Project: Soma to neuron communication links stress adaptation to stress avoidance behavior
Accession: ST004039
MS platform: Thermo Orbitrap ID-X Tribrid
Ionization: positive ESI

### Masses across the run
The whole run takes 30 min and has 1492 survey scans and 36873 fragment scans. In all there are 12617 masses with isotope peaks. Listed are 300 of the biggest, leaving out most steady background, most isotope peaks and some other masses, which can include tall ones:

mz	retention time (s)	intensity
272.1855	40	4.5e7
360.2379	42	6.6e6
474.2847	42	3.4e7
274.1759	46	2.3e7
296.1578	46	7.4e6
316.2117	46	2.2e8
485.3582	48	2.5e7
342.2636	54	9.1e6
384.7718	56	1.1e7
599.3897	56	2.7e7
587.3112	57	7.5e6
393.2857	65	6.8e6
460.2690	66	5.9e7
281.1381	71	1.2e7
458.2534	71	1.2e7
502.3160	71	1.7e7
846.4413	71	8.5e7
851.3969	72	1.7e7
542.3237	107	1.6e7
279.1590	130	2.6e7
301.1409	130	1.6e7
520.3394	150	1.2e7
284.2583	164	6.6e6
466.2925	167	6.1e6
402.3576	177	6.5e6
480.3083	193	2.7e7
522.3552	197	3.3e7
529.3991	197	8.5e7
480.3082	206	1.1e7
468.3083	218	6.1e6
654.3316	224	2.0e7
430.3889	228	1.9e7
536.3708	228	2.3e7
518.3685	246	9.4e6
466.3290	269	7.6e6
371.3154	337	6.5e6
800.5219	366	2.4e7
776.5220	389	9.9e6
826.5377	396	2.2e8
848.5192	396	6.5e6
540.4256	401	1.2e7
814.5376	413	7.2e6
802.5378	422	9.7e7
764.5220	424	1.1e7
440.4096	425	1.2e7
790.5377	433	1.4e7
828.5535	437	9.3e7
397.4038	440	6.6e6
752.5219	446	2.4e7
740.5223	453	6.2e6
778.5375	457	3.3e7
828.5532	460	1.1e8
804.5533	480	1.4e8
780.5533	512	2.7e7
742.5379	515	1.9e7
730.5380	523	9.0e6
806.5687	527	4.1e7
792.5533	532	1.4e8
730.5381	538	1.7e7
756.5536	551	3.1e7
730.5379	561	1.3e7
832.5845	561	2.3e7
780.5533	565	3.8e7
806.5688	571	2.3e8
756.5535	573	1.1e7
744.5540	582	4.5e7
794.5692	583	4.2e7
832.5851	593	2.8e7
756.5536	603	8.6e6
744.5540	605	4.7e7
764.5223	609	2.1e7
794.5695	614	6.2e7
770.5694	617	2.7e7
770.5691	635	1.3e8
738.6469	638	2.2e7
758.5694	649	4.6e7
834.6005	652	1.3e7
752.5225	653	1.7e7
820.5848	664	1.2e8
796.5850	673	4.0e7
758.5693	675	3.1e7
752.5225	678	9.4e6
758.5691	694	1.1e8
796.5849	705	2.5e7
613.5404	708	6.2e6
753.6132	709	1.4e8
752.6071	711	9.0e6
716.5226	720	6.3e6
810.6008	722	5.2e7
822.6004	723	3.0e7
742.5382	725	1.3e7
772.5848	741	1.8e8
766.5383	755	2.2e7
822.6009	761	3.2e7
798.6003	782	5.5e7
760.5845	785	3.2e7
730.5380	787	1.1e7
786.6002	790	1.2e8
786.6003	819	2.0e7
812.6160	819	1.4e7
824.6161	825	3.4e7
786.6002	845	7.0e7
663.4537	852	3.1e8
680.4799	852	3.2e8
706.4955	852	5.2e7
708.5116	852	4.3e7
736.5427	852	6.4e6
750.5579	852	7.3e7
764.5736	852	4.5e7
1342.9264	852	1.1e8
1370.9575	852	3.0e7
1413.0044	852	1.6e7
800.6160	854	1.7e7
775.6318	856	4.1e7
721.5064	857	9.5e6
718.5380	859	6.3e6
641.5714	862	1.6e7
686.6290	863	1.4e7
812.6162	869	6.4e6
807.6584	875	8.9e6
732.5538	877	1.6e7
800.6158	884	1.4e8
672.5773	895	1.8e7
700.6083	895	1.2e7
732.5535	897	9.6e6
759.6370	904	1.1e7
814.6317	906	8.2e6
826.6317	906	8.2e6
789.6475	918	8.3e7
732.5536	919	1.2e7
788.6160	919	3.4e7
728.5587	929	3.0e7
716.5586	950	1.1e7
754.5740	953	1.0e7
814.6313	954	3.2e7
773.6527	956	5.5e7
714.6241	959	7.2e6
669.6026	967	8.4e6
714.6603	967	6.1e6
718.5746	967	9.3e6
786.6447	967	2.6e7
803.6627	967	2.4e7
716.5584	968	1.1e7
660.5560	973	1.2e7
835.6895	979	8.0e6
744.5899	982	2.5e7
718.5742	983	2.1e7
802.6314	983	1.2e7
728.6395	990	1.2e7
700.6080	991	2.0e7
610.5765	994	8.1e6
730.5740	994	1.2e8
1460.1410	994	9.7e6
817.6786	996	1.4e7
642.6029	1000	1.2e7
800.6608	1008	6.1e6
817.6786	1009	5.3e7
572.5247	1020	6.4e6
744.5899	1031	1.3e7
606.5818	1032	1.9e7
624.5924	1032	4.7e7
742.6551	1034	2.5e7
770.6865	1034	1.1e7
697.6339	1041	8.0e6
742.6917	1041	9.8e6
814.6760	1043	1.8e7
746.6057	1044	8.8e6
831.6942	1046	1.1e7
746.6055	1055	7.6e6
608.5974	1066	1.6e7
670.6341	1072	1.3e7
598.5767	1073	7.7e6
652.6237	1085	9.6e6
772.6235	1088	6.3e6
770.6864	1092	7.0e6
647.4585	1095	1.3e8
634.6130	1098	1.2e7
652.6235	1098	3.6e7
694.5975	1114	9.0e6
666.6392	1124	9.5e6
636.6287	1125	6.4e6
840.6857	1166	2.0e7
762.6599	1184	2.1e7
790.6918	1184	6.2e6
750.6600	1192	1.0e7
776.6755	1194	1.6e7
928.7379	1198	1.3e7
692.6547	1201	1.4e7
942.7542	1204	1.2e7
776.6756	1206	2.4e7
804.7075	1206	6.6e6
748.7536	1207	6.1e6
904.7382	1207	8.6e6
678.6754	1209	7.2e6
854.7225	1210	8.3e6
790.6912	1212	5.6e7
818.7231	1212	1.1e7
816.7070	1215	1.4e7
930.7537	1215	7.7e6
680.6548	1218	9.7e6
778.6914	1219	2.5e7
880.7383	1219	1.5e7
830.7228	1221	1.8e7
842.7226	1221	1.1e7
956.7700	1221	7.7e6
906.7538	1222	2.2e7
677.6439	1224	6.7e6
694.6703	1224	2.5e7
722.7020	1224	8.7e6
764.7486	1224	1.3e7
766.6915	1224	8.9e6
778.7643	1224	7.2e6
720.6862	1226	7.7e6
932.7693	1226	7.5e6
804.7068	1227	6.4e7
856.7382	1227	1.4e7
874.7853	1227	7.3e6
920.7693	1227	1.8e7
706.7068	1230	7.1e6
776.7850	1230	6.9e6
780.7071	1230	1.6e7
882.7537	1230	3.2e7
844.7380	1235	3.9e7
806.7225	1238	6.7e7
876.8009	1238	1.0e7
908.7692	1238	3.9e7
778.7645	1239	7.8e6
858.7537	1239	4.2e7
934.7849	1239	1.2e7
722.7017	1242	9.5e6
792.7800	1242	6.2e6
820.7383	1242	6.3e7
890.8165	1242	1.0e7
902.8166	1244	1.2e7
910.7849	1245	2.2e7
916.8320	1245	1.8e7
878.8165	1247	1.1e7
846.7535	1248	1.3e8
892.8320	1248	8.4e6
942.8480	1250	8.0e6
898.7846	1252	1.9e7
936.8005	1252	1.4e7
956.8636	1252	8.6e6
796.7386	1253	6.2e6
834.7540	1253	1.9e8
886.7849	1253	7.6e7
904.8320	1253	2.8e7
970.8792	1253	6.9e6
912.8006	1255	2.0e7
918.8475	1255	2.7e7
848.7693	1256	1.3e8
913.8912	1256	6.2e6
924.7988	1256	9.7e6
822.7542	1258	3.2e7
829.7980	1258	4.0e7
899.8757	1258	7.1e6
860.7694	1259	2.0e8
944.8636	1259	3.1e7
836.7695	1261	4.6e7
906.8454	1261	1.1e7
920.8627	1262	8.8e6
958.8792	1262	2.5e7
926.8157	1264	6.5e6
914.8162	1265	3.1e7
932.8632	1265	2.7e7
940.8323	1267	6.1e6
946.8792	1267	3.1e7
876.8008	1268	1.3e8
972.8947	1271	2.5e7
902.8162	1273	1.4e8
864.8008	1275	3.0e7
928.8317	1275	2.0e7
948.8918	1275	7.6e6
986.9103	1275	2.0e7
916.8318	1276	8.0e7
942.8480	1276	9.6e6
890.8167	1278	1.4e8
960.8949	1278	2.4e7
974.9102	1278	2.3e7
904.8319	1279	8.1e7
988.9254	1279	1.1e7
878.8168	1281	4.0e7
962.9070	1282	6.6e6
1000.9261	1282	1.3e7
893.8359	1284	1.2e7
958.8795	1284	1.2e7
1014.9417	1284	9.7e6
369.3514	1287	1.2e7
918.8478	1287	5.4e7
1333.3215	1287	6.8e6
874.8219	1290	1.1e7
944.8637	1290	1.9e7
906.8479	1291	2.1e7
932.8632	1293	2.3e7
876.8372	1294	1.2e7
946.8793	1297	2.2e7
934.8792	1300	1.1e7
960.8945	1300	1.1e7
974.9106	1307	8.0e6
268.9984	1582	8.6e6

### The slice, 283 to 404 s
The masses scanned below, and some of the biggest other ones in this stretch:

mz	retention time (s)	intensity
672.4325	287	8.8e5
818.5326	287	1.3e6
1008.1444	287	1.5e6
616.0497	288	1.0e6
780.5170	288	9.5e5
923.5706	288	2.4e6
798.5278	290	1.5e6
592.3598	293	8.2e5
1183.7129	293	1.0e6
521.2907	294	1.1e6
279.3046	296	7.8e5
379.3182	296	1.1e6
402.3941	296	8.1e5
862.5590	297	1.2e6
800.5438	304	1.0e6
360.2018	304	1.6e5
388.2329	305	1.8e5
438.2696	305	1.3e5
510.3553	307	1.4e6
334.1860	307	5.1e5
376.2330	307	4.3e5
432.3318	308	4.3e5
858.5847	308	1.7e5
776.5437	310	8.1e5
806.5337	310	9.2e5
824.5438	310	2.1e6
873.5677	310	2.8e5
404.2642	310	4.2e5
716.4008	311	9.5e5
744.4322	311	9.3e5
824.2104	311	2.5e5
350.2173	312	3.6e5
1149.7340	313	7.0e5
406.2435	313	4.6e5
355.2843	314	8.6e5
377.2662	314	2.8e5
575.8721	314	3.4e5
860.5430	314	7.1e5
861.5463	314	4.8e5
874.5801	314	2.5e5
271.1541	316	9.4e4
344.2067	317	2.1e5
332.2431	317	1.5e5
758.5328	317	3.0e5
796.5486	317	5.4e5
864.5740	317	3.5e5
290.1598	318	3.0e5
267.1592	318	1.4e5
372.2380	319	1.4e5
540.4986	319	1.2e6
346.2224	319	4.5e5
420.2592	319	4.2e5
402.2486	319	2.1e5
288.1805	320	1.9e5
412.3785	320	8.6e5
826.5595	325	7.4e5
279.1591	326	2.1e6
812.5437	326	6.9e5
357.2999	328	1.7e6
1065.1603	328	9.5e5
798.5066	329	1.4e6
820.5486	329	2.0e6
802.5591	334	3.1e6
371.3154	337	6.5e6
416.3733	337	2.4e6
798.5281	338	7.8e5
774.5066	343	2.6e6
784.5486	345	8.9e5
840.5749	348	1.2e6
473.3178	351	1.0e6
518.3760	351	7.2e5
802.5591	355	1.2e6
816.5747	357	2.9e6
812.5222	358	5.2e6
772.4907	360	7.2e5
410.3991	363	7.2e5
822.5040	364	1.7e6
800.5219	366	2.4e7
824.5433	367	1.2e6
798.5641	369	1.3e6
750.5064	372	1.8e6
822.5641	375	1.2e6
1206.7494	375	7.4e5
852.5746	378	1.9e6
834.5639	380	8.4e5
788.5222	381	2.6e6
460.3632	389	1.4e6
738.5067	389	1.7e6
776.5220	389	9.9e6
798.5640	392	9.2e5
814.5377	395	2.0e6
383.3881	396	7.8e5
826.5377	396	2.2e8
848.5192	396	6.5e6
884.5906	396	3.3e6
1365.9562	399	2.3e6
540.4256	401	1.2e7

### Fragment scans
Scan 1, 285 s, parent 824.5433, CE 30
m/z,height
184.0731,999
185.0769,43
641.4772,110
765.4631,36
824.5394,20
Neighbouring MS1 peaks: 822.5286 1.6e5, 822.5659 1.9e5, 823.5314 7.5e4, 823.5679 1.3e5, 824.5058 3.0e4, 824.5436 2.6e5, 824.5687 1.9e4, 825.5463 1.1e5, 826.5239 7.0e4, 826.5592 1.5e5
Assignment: Composition C45H79NO10P+; not identified further. Estimated probability 1.00. Likely class: Glycerophospholipids.
Peaks:
824.5394 = precursor
641.4772 = C40H65O6+
184.0731 = C5H15NO4P+

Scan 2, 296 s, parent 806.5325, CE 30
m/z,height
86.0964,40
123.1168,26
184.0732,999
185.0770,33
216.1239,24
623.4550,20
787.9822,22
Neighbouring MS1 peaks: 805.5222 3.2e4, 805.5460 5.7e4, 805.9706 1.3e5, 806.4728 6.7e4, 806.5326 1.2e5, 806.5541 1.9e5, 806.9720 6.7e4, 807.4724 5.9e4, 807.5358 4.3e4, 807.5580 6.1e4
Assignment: Tentative composition C45H77NO9P+. Estimated probability 0.64. The spectrum may be mixed.
Peaks:
184.0732 = C5H15NO4P+
86.0964 = C5H12N+

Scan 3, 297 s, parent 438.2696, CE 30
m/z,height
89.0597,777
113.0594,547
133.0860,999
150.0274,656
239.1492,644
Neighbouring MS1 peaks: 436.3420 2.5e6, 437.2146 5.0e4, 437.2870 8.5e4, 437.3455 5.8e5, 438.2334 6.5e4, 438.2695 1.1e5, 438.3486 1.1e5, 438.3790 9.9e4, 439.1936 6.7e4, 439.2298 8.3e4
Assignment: Tentative composition C20H40NO9+. Estimated probability 0.50. The spectrum may be mixed.
Peaks:
239.1492 = C10H23O6+
133.0860 = C6H13O3+
113.0594 = C6H9O2+
89.0597 = C4H9O2+
Chance of each structure for C20H39NO9 [M+H]+:
C=C(C)C(=O)OCCOCCOCCOCCOCCOCCOCCOCCN, p=0.25
other, p=0.75

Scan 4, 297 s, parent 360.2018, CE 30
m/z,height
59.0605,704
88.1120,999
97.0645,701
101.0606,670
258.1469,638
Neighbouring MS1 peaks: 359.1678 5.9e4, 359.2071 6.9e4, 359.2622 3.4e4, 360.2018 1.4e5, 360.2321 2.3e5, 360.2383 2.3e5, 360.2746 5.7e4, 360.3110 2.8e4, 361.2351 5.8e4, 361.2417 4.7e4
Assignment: Tentative composition C17H30NO7+. This ion alone may not settle the call. The spectrum may be mixed.

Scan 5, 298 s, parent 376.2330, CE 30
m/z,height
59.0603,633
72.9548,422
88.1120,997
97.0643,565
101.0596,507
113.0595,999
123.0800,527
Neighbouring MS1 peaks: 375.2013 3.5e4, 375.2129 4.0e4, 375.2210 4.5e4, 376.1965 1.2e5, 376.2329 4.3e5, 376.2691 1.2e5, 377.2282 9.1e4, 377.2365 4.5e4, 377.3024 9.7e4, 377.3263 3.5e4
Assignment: Tentative composition C18H34NO7+. A better scan would help confirm this. Estimated probability 0.86.
Peaks:
123.0800 = C8H11O+
113.0595 = C6H9O2+
101.0596 = C5H9O2+
97.0643 = C6H9O+
88.1120 = C5H14N+

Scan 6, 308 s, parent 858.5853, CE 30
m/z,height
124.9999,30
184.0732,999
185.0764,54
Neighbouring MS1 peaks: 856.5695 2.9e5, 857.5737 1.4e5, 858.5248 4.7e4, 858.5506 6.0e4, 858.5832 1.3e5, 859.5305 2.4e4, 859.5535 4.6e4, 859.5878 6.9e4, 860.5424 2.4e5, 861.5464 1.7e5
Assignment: Tentative composition C46H85NO11P+. Estimated probability 0.80. Likely class: Glycerophospholipids.
Peaks:
184.0732 = C5H15NO4P+

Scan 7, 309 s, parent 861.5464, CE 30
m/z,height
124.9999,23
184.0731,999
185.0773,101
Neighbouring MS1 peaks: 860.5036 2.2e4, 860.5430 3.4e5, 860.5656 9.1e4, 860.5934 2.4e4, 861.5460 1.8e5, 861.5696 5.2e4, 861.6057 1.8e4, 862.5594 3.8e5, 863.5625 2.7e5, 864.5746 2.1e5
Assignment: Tentative composition C48H79NO10P+. The selected precursor is its M+1 isotope peak. Estimated probability 0.71.

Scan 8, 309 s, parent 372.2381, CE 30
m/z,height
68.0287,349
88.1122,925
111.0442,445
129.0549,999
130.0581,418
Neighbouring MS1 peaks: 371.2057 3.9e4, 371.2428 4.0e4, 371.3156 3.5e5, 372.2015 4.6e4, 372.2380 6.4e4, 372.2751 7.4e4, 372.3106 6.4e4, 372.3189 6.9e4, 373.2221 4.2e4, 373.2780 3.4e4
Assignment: Tentative composition C19H34NO6+. Estimated probability 0.51. The spectrum may be mixed.
Peaks:
129.0549 = C6H9O3+
111.0442 = C6H7O2+
88.1122 = C5H14N+
Chance of each structure for C19H33NO6 [M+H]+:
CC=C(C)C(=O)OC1C(O)C(C)OC(OC(C)CC2CCCN2C)C1O, p=0.10
other, p=0.90

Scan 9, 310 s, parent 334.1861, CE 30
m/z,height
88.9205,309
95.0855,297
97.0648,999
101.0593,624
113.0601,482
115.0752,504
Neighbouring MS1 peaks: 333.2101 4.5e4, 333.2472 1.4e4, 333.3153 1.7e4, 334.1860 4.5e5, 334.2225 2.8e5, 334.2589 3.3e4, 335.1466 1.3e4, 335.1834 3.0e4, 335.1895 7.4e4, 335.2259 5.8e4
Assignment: Likely formula C15H24O7 ([M+NH4]+, ion C15H28NO7+). Estimated probability 0.76.
Peaks:
115.0752 = C6H11O2+
113.0601 = C6H9O2+
101.0593 = C5H9O2+
97.0648 = C6H9O+
95.0855 = C7H11+

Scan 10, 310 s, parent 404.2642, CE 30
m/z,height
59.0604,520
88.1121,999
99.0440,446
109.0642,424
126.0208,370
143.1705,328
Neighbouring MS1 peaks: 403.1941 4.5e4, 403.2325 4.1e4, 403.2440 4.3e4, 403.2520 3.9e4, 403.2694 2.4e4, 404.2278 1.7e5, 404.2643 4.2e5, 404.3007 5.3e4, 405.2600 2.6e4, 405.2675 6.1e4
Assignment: Tentative composition C20H38NO7+. A better scan would help confirm this. Estimated probability 0.83.
Peaks:
109.0642 = C7H9O+
99.0440 = C5H7O2+
88.1121 = C5H14N+

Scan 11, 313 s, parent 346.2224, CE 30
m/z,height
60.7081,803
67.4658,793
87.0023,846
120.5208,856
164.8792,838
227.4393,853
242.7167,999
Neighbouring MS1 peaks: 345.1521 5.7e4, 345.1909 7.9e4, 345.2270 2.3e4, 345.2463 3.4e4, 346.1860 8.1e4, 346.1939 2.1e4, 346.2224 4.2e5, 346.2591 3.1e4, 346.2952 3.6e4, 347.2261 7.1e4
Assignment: Tentative composition C17H32NO6+. A better scan would help confirm this. Much of the strong signal is not assigned to this ion.

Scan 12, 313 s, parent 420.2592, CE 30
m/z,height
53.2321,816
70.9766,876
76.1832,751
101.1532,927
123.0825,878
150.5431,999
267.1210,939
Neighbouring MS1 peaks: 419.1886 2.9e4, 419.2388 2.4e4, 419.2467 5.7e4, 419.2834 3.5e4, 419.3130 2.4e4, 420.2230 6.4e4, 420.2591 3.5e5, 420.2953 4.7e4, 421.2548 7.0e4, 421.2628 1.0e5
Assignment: Tentative composition C20H38NO8+. A better scan would help confirm this. Much of the strong signal is not assigned to this ion.

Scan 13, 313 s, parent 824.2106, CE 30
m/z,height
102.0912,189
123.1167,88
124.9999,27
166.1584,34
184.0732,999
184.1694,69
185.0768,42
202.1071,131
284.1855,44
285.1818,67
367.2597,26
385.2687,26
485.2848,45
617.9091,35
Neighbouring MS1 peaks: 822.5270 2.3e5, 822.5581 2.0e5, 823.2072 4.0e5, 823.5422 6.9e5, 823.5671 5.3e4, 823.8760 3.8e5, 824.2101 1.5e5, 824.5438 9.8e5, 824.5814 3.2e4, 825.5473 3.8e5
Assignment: Low-mass fragments fit 123.1167 C9H15+, 102.0912 C5H12NO+. Formula: undetermined. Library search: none. The spectrum may be mixed.

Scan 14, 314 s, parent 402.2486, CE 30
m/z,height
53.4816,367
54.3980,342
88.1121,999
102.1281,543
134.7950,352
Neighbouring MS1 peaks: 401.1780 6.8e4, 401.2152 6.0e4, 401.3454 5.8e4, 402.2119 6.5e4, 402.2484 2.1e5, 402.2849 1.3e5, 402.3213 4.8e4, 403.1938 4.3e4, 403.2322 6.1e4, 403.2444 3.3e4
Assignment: Tentative composition C20H36NO7+. This ion alone may not settle the call. Estimated probability 0.67. The spectrum may be mixed.
Peaks:
102.1281 = C6H16N+
88.1121 = C5H14N+

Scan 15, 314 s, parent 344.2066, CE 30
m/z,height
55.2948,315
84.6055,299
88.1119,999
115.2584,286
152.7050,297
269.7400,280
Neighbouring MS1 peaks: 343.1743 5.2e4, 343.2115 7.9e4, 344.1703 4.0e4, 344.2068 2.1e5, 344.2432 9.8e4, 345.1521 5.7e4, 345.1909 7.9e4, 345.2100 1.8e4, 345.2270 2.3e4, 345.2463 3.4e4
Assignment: Tentative composition C17H30NO6+. This ion alone may not settle the call. Much of the strong signal is not assigned to this ion.

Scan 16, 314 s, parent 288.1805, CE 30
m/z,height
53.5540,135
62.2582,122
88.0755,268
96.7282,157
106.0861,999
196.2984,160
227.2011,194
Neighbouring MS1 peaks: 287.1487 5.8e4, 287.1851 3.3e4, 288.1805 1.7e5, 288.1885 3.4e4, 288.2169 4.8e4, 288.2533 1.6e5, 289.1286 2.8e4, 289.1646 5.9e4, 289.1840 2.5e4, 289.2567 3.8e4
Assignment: Composition C14H26NO5+; not identified further. A better scan would help confirm this. Estimated probability 0.95. The spectrum may be mixed.
Peaks:
106.0861 = C4H12NO2+
88.0755 = C4H10NO+

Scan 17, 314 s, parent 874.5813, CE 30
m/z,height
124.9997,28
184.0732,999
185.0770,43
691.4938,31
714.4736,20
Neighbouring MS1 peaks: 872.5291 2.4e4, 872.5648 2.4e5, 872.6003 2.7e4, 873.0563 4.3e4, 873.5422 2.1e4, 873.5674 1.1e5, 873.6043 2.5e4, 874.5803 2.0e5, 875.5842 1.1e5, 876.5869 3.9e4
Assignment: [M+H]+ of C46H84NO12P; a weak lead is CCCCCCCCC=CCCCCCCCC(=O)OCC(COP(=O)([O-])OCC[N+](C)(C)C)OC(=O)CCCCC(=O)CC1C(O)CC(O)C1C=CC(O)CCCCC or something close to it. Estimated probability 0.51.
Peaks:
184.0732 = C5H15NO4P+

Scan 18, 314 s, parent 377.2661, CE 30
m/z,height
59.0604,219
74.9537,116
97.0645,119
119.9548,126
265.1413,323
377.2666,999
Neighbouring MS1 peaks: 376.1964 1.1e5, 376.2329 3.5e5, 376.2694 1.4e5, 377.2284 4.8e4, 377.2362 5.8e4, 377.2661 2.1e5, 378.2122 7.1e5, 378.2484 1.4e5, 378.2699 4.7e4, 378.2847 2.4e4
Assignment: Composition C21H38NaO4+; not identified further. This ion alone may not settle the call.

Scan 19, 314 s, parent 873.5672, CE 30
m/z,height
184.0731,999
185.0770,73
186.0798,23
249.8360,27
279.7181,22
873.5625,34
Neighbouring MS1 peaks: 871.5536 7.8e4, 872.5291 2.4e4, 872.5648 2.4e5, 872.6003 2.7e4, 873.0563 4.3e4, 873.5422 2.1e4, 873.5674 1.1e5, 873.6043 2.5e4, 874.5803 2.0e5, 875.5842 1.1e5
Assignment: Tentative composition C46H83NO12P+. The selected precursor is its M+1 isotope peak. Estimated probability 0.70.

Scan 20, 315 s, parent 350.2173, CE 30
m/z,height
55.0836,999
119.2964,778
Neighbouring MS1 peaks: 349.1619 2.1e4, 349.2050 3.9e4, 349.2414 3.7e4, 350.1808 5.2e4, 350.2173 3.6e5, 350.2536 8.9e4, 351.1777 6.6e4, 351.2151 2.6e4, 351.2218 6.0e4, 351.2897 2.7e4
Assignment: Tentative composition C16H32NO7+. This ion alone may not settle the call. Much of the strong signal is not assigned to this ion.

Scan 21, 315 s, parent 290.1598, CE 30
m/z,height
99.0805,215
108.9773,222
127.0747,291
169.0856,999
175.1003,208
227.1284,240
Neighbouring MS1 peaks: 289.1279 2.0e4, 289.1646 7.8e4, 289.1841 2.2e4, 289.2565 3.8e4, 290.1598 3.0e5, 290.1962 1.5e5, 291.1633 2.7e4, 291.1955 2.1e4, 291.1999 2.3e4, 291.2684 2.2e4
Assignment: Likely formula C13H20O6 ([M+NH4]+, ion C13H24NO6+). Estimated probability 0.89.
Peaks:
169.0856 = C9H13O3+
127.0747 = C7H11O2+
99.0805 = C6H11O+

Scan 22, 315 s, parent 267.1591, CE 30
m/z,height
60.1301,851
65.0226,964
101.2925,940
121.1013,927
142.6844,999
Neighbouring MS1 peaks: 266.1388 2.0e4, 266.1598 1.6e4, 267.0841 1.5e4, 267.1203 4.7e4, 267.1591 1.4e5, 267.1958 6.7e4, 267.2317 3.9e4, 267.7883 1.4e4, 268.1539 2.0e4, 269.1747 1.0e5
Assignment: Composition C15H23O4+; not identified further. A better scan would help confirm this. The spectrum may be mixed.

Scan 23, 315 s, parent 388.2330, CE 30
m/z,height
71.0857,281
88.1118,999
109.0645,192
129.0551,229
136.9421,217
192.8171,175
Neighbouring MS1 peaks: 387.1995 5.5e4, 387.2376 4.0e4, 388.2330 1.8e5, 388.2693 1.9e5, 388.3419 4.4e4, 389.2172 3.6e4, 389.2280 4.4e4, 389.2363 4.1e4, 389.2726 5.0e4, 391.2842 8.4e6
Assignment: Tentative composition C19H34NO7+. A better scan would help confirm this. Estimated probability 0.75. The spectrum may be mixed.
Peaks:
129.0551 = C6H9O3+
109.0645 = C7H9O+
88.1118 = C5H14N+
71.0857 = C5H11+

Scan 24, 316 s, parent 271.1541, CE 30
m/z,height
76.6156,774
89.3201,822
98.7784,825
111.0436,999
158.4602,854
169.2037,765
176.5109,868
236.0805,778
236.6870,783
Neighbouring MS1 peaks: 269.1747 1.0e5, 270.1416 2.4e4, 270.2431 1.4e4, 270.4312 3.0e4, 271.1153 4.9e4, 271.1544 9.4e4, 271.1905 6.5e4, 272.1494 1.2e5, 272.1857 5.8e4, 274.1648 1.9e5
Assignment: Tentative composition C14H23O5+. This ion alone may not settle the call. Much of the strong signal is not assigned to this ion. The spectrum may be mixed.

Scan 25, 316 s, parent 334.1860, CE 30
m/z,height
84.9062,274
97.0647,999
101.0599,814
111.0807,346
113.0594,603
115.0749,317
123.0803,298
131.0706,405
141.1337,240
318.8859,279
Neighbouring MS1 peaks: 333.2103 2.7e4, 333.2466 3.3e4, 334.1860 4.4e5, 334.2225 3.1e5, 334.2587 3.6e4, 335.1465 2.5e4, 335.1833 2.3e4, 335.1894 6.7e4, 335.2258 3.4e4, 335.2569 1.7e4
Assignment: Likely formula C15H24O7 ([M+NH4]+, ion C15H28NO7+). Estimated probability 0.78.
Peaks:
131.0706 = C6H11O3+
123.0803 = C8H11O+
115.0749 = C6H11O2+
113.0594 = C6H9O2+
111.0807 = C7H11O+
101.0599 = C5H9O2+
97.0647 = C6H9O+

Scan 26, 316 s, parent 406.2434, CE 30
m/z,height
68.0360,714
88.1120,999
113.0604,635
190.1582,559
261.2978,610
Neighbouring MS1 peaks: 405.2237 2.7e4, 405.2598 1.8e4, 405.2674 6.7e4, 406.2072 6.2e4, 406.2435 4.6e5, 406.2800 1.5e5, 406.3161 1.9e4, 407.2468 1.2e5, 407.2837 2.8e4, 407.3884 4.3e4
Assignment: Tentative composition C19H36NO8+. A better scan would help confirm this. Estimated probability 0.75.
Peaks:
190.1582 = C13H20N+
113.0604 = C6H9O2+

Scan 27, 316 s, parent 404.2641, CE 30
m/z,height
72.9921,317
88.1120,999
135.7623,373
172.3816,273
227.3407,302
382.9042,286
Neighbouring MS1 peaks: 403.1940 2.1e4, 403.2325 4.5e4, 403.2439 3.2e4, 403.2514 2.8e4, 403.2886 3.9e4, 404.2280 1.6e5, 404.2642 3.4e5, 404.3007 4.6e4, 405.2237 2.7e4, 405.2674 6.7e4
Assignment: Tentative composition C20H38NO7+. A better scan would help confirm this. Estimated probability 0.78.
Peaks:
88.1120 = C5H14N+
72.9921 = C2HO3+

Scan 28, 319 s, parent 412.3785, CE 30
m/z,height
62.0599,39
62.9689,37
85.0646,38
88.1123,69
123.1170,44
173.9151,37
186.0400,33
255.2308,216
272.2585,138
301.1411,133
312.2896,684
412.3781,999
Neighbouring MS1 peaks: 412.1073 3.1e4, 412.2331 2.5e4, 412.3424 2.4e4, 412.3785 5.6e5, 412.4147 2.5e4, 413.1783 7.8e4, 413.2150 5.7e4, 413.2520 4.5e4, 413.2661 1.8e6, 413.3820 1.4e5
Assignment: Likely formula C25H49NO3 ([M+H]+, ion C25H50NO3+). Estimated probability 0.83.
Peaks:
412.3781 = precursor
312.2896 = C19H38NO2+
272.2585 = C16H34NO2+
255.2308 = C16H31O2+
123.1170 = C9H15+
88.1123 = C5H14N+
85.0646 = C5H9O+
62.0599 = C2H8NO+
Chance of each structure for C25H49NO3 [M+H]+:
CCCCCCCCCCCCCC(=O)OCCN1C(C)(C)CC(O)CC1(C)C (in silico), p=0.19
other, p=0.81

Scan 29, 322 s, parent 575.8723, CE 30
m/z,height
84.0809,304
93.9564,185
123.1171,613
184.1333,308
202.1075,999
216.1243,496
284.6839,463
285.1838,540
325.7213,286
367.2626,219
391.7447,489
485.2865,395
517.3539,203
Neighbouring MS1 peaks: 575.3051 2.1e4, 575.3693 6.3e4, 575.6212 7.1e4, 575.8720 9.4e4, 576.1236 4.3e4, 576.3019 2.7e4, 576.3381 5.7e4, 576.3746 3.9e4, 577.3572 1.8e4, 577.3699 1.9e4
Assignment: Low-mass fragments fit 123.1171 C9H15+, 84.0809 C5H10N+. Formula: undetermined. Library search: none. The spectrum may be mixed.

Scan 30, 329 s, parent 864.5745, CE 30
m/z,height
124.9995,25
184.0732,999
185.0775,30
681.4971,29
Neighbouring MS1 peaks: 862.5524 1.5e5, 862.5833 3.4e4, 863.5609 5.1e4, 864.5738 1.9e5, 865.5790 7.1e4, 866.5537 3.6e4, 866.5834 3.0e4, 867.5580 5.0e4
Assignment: [M+H]+ of C48H82NO10P; a weak lead is CCCCCC=CCC(O)C=CC=CCC=CCCCC(=O)OC(COC(=O)CCCCCCCCCCc1oc(CCC)c(C)c1C)COP(=O)([O-])OCC[N+](C)(C)C or something close to it. Estimated probability 0.51. Likely class: Glycerophospholipids.
Peaks:
184.0732 = C5H15NO4P+

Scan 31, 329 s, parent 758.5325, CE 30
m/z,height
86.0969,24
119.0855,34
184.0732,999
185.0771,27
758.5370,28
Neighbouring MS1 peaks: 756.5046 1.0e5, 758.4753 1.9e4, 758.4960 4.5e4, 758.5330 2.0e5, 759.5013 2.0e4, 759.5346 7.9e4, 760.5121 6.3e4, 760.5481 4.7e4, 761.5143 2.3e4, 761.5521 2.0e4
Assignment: Tentative composition C41H77NO9P+.
Peaks:
758.5370 = precursor
184.0732 = C5H15NO4P+

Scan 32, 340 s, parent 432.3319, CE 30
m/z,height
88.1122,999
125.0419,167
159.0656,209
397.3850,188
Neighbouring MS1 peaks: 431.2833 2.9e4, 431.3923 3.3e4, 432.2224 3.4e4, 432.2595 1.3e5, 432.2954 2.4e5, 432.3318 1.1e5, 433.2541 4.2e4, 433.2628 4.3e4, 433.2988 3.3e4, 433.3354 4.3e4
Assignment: Composition C23H46NO6+; not identified further. A better scan would help confirm this. Estimated probability 0.96. The spectrum may be mixed.
Peaks:
159.0656 = C7H11O4+

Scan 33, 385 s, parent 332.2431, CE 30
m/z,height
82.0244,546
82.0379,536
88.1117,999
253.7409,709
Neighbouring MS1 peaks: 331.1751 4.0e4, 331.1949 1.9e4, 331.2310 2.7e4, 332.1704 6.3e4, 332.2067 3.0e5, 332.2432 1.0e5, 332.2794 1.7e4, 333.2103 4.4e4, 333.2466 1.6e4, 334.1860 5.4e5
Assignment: Tentative composition C17H34NO5+. Much of the strong signal is not assigned to this ion. The spectrum may be mixed.

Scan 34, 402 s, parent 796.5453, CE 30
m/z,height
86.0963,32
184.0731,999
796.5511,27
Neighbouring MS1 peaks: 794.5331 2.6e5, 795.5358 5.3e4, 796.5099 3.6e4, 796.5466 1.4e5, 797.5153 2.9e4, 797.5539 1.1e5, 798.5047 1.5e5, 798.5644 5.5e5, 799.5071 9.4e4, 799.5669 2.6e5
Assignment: Likely formula C44H78NO9P ([M+H]+, ion C44H79NO9P+). Estimated probability 0.96. Likely class: Glycerophospholipids.
Peaks:
796.5511 = precursor
184.0731 = C5H15NO4P+

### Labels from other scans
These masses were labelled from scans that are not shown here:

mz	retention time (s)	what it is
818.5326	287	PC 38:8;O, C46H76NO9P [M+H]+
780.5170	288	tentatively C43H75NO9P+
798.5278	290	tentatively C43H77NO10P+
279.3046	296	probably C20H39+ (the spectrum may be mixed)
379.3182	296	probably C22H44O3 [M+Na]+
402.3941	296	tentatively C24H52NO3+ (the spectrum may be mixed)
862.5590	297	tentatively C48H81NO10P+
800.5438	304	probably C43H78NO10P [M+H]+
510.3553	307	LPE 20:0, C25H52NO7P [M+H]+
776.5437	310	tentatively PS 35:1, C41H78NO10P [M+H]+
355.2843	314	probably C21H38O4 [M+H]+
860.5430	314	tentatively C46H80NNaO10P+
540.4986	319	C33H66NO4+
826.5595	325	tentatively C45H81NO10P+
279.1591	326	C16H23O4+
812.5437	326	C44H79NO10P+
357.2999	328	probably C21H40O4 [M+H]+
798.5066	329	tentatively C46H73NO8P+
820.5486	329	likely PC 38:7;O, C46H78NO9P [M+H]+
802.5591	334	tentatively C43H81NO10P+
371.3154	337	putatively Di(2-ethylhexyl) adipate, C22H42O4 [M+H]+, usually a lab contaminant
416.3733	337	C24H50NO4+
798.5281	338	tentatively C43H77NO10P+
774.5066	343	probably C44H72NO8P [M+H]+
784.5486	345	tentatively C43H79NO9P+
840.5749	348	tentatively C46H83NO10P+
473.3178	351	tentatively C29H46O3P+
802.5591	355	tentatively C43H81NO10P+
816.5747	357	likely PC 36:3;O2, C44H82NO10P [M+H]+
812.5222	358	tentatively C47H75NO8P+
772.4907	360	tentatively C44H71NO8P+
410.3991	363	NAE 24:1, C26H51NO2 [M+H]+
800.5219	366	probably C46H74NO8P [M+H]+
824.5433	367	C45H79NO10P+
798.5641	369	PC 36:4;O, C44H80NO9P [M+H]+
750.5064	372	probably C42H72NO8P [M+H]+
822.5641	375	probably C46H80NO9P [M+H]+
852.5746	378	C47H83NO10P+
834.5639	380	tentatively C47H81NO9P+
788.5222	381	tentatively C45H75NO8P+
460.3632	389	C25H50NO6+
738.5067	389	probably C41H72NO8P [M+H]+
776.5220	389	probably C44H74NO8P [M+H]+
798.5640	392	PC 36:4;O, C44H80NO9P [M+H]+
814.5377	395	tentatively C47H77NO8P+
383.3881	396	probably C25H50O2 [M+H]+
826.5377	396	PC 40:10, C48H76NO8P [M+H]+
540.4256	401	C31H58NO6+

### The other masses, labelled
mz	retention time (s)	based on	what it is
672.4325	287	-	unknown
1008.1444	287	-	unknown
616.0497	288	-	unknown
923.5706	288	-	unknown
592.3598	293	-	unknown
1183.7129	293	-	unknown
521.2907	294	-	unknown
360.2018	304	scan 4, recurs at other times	tentatively C17H30NO7+ (the spectrum may be mixed) (perhaps background, or a peak's tail)
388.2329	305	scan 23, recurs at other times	tentatively C19H34NO7+ (the spectrum may be mixed) (perhaps background, or a peak's tail)
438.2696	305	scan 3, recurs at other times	tentatively C20H40NO9+ (the spectrum may be mixed) (perhaps background, or a peak's tail)
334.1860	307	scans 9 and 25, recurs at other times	probably C15H24O7 [M+NH4]+ (perhaps background, or a peak's tail)
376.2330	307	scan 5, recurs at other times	tentatively C18H34NO7+ (perhaps background, or a peak's tail)
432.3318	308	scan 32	probably C23H46NO6+ (the spectrum may be mixed)
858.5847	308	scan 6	tentatively C46H85NO11P+
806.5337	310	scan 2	tentatively C45H77NO9P+ (the spectrum may be mixed)
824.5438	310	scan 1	C45H79NO10P+
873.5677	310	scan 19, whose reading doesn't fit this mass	unknown
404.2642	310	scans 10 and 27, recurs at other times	tentatively C20H38NO7+ (perhaps background, or a peak's tail)
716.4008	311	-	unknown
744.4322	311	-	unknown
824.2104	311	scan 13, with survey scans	probably an isotope peak of 823.2071
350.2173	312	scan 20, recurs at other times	tentatively C16H32NO7+ (the spectrum may be mixed) (perhaps background, or a peak's tail)
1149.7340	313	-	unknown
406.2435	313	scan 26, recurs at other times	tentatively C19H36NO8+ (perhaps background, or a peak's tail)
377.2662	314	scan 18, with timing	probably [M+Na]+ of the molecule that gives 355.2843 (C21H38O4)
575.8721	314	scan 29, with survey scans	probably an isotope peak of 575.3704
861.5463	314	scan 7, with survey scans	probably an isotope peak of 860.5430
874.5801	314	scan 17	tentatively CCCCCCCCC=CCCCCCCCC(=O)OCC(COP(=O)([O-])OCC[N+](C)(C)C)OC(=O)CCCCC(=O)CC1C(O)CC(O)C1C=CC(O)CCCCC or an isomer, C46H84NO12P [M+H]+
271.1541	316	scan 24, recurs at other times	tentatively C14H23O5+ (the spectrum may be mixed) (perhaps background, or a peak's tail)
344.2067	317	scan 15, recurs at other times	tentatively C17H30NO6+ (the spectrum may be mixed) (perhaps background, or a peak's tail)
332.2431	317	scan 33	tentatively C17H34NO5+ (the spectrum may be mixed)
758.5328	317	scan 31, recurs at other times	tentatively C41H77NO9P+ (perhaps background, or a peak's tail)
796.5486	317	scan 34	probably C44H78NO9P [M+H]+
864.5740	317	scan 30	tentatively CCCCCC=CCC(O)C=CC=CCC=CCCCC(=O)OC(COC(=O)CCCCCCCCCCc1oc(CCC)c(C)c1C)COP(=O)([O-])OCC[N+](C)(C)C or an isomer, C48H82NO10P [M+H]+
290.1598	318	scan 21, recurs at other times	probably C13H20O6 [M+NH4]+ (perhaps background, or a peak's tail)
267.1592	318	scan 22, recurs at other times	probably C15H23O4+ (the spectrum may be mixed) (perhaps background, or a peak's tail)
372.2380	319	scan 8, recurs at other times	tentatively C19H34NO6+ (the spectrum may be mixed) (perhaps background, or a peak's tail)
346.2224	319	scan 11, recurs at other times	tentatively C17H32NO6+ (the spectrum may be mixed) (perhaps background, or a peak's tail)
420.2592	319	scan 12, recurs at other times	tentatively C20H38NO8+ (the spectrum may be mixed) (perhaps background, or a peak's tail)
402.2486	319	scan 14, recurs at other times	tentatively C20H36NO7+ (the spectrum may be mixed) (perhaps background, or a peak's tail)
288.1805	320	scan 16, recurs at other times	probably C14H26NO5+ (the spectrum may be mixed) (perhaps background, or a peak's tail)
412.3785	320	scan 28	probably C25H49NO3 [M+H]+
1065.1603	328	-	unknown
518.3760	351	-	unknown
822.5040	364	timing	probably [M+Na]+ of the molecule that gives 800.5219 (C46H74NO8P)
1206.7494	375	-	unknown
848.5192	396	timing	probably [M+Na]+ of the molecule that gives 826.5377 (PC 40:10)
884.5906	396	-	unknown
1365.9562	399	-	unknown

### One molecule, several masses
- At 314 s, 2 masses probably come from one molecule, C21H38O4: 355.2843 [M+H]+ and 377.2662 [M+Na]+.
- At 366 s, 2 masses probably come from one molecule, C46H74NO8P: 800.5219 [M+H]+ and 822.5040 [M+Na]+.
- At 396 s, 2 masses probably come from one molecule, PC 40:10 (C48H76NO8P): 826.5377 [M+H]+ and 848.5192 [M+Na]+.